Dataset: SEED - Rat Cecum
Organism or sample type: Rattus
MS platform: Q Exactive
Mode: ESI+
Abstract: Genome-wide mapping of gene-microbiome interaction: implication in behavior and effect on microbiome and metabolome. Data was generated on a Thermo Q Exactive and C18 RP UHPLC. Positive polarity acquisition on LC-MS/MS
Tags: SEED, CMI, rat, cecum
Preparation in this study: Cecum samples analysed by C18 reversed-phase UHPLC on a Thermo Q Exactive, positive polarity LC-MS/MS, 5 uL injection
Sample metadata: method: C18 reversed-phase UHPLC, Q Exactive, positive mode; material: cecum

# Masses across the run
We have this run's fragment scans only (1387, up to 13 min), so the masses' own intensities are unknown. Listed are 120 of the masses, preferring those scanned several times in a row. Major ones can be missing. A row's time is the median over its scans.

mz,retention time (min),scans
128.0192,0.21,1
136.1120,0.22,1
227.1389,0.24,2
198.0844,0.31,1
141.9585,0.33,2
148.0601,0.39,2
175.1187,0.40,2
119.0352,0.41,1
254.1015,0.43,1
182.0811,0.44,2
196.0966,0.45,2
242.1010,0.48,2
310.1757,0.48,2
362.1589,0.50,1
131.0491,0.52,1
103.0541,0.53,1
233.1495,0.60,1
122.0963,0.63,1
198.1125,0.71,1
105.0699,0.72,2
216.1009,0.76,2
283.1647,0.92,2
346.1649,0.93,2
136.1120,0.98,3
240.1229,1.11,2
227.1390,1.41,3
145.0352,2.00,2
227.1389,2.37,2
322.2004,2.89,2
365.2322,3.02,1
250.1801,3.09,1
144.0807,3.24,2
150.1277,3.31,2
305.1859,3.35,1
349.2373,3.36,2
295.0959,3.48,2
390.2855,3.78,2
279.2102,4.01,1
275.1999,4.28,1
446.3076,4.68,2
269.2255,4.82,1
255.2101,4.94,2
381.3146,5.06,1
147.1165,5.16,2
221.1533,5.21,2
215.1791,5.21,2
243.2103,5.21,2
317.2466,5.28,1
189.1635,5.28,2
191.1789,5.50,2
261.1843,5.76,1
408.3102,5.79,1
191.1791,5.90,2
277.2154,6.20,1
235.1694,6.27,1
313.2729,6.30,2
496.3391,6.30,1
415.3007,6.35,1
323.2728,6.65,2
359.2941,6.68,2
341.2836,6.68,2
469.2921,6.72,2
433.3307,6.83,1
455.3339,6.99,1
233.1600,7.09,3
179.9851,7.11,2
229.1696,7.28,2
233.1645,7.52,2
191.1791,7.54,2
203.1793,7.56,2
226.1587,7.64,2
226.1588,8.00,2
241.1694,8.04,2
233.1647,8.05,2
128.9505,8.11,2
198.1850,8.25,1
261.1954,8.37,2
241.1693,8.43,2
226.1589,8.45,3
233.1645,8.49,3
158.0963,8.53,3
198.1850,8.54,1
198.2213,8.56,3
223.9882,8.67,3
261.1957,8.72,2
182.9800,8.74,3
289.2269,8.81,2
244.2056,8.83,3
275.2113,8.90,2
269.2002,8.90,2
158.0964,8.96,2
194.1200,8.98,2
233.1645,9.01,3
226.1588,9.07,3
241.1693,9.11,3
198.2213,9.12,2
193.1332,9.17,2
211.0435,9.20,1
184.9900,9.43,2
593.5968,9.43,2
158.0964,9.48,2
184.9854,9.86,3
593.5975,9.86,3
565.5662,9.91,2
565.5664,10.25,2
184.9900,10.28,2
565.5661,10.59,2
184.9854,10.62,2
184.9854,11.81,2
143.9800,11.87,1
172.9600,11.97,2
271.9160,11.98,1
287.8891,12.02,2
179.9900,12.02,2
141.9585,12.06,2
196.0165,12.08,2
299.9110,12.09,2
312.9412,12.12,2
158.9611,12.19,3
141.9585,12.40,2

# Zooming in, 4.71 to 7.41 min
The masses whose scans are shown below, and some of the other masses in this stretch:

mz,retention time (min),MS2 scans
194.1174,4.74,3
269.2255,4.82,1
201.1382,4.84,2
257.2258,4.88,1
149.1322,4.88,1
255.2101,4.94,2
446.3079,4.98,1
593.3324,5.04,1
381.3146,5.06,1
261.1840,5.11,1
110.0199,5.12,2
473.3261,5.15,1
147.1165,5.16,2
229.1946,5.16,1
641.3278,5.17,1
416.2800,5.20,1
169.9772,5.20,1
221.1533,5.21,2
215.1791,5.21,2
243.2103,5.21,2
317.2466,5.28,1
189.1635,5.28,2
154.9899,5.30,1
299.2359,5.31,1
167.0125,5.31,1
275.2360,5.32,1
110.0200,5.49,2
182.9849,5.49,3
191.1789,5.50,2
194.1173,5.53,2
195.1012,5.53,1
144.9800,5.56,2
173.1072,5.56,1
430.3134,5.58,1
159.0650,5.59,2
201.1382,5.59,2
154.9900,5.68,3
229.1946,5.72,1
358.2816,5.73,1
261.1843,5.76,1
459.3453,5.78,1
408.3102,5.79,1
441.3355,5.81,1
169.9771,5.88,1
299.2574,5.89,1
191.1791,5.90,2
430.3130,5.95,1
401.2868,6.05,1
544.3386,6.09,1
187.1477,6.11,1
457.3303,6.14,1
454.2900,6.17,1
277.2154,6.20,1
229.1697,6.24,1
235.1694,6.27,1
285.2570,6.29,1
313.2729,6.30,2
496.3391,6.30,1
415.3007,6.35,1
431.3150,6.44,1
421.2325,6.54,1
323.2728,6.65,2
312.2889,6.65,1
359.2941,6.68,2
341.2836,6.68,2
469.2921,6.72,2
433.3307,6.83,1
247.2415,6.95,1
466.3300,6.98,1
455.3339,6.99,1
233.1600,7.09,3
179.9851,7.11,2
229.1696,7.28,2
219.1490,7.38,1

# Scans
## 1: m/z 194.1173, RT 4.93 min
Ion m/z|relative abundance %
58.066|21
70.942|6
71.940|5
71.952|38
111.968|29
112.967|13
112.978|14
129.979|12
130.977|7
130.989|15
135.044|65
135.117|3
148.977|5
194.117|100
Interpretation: Ion C11H16NO2+, likely [M]+ of C11H16NO2; structure open.

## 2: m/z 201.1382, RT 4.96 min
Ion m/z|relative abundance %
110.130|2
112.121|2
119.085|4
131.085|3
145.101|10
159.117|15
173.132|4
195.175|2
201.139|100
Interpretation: Ion C13H17N2+, likely [M+H]+ of C13H16N2; structure open.
Peak formulas, by exact mass: 201.139 = C13H17N2+ (precursor); 159.117 = C12H15+ loss of CH2N2; 145.101 = C11H13+ loss of C2H4N2; 131.085 = C10H11+ loss of C3H6N2; 119.085 = C9H11+ loss of C4H6N2

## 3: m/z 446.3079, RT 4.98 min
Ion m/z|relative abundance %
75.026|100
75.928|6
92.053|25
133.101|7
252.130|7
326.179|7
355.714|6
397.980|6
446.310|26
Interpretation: Best ion formula, uncertain: C27H44NO2S+. Another ion of the same compound would help confirm this.
Peak formulas, by exact mass: 446.310 = C27H44NO2S+ (precursor); 133.101 = C10H13+; 92.053 = C3H10NS+; 75.026 = C3H7S+

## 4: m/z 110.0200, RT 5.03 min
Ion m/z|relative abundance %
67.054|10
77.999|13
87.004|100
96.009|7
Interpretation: Likely inorganic or metal-containing ion. A better scan would help confirm this.

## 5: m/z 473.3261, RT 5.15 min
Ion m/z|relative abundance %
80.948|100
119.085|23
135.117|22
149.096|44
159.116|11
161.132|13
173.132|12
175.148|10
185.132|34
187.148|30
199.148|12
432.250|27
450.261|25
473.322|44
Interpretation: Composition C29H45O5+; not identified further. A better scan would help confirm this.
Peak formulas, by exact mass: 473.322 = C29H45O5+ (precursor); 199.148 = C15H19+; 187.148 = C14H19+; 185.132 = C14H17+; 175.148 = C13H19+; 173.132 = C13H17+; 161.132 = C12H17+; 159.116 = C12H15+; 149.096 = C10H13O+; 135.117 = C10H15+; 119.085 = C9H11+

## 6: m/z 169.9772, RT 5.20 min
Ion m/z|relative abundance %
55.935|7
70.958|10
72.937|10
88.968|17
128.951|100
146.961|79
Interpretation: Likely inorganic or metal-containing ion.

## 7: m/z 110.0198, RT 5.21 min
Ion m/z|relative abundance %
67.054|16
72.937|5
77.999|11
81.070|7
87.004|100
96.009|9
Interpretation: Likely inorganic or metal-containing ion. A better scan would help confirm this.

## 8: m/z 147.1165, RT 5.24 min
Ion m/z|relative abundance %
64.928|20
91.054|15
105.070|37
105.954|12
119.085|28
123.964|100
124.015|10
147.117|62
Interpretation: Best ion formula, uncertain: C11H15+.

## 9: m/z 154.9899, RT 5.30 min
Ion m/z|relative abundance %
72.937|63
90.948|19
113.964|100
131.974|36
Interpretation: Likely inorganic or metal-containing ion.

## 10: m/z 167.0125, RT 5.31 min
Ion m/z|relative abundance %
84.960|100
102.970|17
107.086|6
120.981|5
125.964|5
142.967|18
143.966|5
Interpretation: Likely inorganic or metal-containing ion.

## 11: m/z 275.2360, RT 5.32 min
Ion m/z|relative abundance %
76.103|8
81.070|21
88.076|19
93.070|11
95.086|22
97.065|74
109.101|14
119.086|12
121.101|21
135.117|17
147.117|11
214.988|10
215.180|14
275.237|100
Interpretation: Composition C19H31O+; not identified further. Likely class: Steroids and steroid derivatives.
Peak formulas, by exact mass: 275.237 = C19H31O+ (precursor); 215.180 = C16H23+ loss of C3H8O; 147.117 = C11H15+; 135.117 = C10H15+; 121.101 = C9H13+; 119.086 = C9H11+; 109.101 = C8H13+; 97.065 = C6H9O+; 95.086 = C7H11+; 93.070 = C7H9+; 81.070 = C6H9+

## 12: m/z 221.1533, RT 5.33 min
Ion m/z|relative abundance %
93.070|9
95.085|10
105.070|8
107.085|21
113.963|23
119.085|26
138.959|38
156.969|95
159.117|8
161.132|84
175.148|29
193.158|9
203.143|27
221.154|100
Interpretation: Ion C14H21O2+, likely [M+H]+ of C14H20O2; structure open.
Structure candidates for C14H20O2 [M+H]+, most likely first: 0.10 C=C1CCCC2(C)CC3OC(=O)CC3CC12; 0.90 none of these
Peak formulas, by exact mass: 221.154 = C14H21O2+ (precursor); 203.143 = C14H19O+ loss of H2O; 193.158 = C13H21O+ loss of CO; 175.148 = C13H19+ loss of CH2O2; 161.132 = C12H17+ loss of C2H4O2; 159.117 = C12H15+ loss of C2H6O2; 119.085 = C9H11+; 107.085 = C8H11+; 105.070 = C8H9+; 95.085 = C7H11+; 93.070 = C7H9+

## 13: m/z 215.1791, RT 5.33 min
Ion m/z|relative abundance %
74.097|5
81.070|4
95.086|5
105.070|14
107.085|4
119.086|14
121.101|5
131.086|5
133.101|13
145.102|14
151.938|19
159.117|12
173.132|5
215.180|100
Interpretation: Composition C16H23+; not identified further. A better scan would help confirm this.
Peak formulas, by exact mass: 215.180 = C16H23+ (precursor); 173.132 = C13H17+ loss of C3H6; 159.117 = C12H15+ loss of C4H8; 145.102 = C11H13+ loss of C5H10; 133.101 = C10H13+ loss of C6H10; 131.086 = C10H11+ loss of C6H12; 121.101 = C9H13+ loss of C7H10; 119.086 = C9H11+ loss of C7H12; 107.085 = C8H11+; 105.070 = C8H9+; 95.086 = C7H11+; 81.070 = C6H9+

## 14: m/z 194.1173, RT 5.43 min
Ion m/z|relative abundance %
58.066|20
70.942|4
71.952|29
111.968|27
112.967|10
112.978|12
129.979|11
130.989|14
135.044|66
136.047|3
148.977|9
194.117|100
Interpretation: Ion C11H16NO2+, likely [M]+ of C11H16NO2; structure open.

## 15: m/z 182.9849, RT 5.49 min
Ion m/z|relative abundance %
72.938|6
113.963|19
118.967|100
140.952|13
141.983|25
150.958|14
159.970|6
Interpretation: Likely inorganic or metal-containing ion.

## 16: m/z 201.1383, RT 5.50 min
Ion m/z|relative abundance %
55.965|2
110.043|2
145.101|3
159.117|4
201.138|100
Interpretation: Ion C13H17N2+, likely [M+H]+ of C13H16N2; structure open.
Peak formulas, by exact mass: 201.138 = C13H17N2+ (precursor); 159.117 = C12H15+ loss of CH2N2; 145.101 = C11H13+ loss of C2H4N2

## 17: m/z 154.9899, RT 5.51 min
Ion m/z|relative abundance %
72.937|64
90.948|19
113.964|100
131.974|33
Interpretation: Likely inorganic or metal-containing ion.

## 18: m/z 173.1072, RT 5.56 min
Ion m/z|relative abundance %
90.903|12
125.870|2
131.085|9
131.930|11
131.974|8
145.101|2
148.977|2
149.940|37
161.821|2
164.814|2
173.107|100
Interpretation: Likely inorganic or metal-containing ion. A better scan would help confirm this.

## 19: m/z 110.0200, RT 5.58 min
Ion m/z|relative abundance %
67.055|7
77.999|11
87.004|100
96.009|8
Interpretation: Likely inorganic or metal-containing ion. A better scan would help confirm this.

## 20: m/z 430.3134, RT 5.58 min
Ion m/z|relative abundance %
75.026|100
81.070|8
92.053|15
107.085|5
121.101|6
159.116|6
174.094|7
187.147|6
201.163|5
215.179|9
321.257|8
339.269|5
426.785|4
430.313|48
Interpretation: Ion C27H44NOS+, likely [M+H-2H2O]+ of C27H47NO3S; structure open. A better scan would help confirm this.
Structure candidates for C27H47NO3S [M+H-2H2O]+, most likely first: 0.17 CSCCNC(=O)CCC(C)C1CCC2C3C(O)CC4CC(O)CCC4(C)C3CCC12C; 0.08 CSCCNC(=O)CCC(C)C1CCC2C3CC(O)C4CC(O)CCC4(C)C3CCC12C (in silico); 0.03 CSCCNC(=O)CCC(C)C1CCC2C3CCC4CC(O)CCC4(C)C3CC(O)C12C; 0.72 none of these
Peak formulas, by exact mass: 430.313 = C27H44NOS+ (precursor); 339.269 = C24H35O+ loss of C3H9NS; 321.257 = C24H33+; 215.179 = C16H23+; 201.163 = C15H21+; 187.147 = C14H19+; 174.094 = C8H16NOS+; 159.116 = C12H15+; 121.101 = C9H13+; 107.085 = C8H11+; 92.053 = C3H10NS+; 81.070 = C6H9+; 75.026 = C3H7S+

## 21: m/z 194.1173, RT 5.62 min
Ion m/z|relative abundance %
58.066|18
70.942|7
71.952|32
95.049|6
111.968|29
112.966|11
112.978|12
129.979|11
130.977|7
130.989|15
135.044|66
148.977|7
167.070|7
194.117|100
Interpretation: Ion C11H16NO2+, likely [M]+ of C11H16NO2; structure open.

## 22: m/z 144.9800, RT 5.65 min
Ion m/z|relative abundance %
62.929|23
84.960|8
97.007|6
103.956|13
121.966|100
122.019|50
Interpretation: Likely inorganic or metal-containing ion.

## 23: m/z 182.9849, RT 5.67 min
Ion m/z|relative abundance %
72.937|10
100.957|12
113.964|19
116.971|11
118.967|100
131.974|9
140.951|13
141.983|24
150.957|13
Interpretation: Likely inorganic or metal-containing ion.

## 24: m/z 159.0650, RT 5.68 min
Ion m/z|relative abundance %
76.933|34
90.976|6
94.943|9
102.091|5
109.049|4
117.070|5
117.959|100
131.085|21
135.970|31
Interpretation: Likely inorganic or metal-containing ion.

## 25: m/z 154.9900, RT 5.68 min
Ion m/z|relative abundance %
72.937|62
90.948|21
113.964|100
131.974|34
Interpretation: Likely inorganic or metal-containing ion.

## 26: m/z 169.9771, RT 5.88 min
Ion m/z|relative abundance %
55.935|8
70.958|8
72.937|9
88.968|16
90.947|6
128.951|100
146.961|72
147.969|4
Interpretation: Likely inorganic or metal-containing ion.

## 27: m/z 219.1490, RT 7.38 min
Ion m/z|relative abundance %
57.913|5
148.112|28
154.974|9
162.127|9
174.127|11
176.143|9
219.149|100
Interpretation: Ion C13H19N2O+, likely [M+H]+ of C13H18N2O; structure open.
Peak formulas, by exact mass: 219.149 = C13H19N2O+ (precursor); 176.143 = C12H18N+ loss of HNCO; 174.127 = C12H16N+ loss of CH3NO; 162.127 = C11H16N+ loss of C2H3NO; 148.112 = C10H14N+ loss of C3H5NO

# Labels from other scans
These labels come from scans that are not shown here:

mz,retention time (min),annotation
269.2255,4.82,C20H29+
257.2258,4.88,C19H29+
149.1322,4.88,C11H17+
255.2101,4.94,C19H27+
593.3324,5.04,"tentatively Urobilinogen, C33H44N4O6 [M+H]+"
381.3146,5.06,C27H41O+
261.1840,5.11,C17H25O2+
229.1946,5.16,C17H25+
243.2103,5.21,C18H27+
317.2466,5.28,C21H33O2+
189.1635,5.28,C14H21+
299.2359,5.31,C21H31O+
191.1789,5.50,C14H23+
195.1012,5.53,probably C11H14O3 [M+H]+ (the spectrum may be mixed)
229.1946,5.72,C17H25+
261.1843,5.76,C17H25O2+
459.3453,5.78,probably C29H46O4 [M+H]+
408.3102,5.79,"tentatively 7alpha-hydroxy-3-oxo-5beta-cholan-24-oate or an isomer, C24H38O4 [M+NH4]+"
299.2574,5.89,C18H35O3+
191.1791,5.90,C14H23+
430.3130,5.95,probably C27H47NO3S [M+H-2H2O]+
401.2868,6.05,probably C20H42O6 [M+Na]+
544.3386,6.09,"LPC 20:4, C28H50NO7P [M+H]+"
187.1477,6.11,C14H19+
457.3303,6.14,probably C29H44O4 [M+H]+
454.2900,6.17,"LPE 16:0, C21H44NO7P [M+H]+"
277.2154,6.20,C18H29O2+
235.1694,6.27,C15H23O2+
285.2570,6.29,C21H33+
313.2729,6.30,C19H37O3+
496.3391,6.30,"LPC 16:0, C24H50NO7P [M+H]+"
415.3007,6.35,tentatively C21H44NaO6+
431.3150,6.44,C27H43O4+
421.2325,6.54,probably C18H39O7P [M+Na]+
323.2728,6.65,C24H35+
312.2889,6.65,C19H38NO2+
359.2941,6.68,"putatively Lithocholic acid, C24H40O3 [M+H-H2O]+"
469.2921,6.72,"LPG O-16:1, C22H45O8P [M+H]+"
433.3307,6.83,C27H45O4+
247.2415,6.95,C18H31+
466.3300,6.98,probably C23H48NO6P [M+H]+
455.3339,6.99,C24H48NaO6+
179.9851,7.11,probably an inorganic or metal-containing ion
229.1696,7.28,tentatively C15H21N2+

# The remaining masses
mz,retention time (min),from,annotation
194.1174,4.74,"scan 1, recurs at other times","probably C11H16NO2 [M]+ (perhaps background, or a peak's tail)"
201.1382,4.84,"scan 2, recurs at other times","probably C13H16N2 [M+H]+ (perhaps background, or a peak's tail)"
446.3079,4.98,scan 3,tentatively C27H44NO2S+
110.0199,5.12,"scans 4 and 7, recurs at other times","probably an inorganic or metal-containing ion (perhaps background, or a peak's tail)"
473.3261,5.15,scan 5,probably C29H45O5+
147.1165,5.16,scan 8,tentatively C11H15+
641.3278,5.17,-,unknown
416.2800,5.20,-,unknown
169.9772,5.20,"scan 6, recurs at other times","probably an inorganic or metal-containing ion (perhaps background, or a peak's tail)"
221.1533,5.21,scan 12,probably C14H20O2 [M+H]+
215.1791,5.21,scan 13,probably C16H23+
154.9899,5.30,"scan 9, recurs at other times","probably an inorganic or metal-containing ion (perhaps background, or a peak's tail)"
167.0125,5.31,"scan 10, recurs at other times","probably an inorganic or metal-containing ion (perhaps background, or a peak's tail)"
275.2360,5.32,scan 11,C19H31O+
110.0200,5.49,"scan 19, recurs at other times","probably an inorganic or metal-containing ion (perhaps background, or a peak's tail)"
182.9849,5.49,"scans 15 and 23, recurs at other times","probably an inorganic or metal-containing ion (perhaps background, or a peak's tail)"
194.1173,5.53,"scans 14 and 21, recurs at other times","probably C11H16NO2 [M]+ (perhaps background, or a peak's tail)"
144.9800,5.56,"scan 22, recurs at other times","probably an inorganic or metal-containing ion (perhaps background, or a peak's tail)"
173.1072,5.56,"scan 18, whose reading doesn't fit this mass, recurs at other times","unknown (perhaps background, or a peak's tail)"
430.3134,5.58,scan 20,probably C27H47NO3S [M+H-2H2O]+
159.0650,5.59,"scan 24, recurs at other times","probably an inorganic or metal-containing ion (perhaps background, or a peak's tail)"
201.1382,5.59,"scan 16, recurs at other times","probably C13H16N2 [M+H]+ (perhaps background, or a peak's tail)"
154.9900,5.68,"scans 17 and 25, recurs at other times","probably an inorganic or metal-containing ion (perhaps background, or a peak's tail)"
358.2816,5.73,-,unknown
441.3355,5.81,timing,probably [M+H-H2O]+ of the molecule that gives 459.3453 (C29H46O4)
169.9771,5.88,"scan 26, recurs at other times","probably an inorganic or metal-containing ion (perhaps background, or a peak's tail)"
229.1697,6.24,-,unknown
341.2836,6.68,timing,probably [M+H-2H2O]+ of the molecule that gives 359.2941 (putatively Lithocholic acid)
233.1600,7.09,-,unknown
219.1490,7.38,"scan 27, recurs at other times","probably C13H18N2O [M+H]+ (perhaps background, or a peak's tail)"

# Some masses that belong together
- At 5.78 min, 2 masses probably come from one molecule, C29H46O4: 459.3453 [M+H]+ and 441.3355 [M+H-H2O]+.
- At 6.68 min, 2 masses probably come from one molecule, putatively Lithocholic acid (C24H40O3): 359.2941 [M+H-H2O]+ and 341.2836 [M+H-2H2O]+.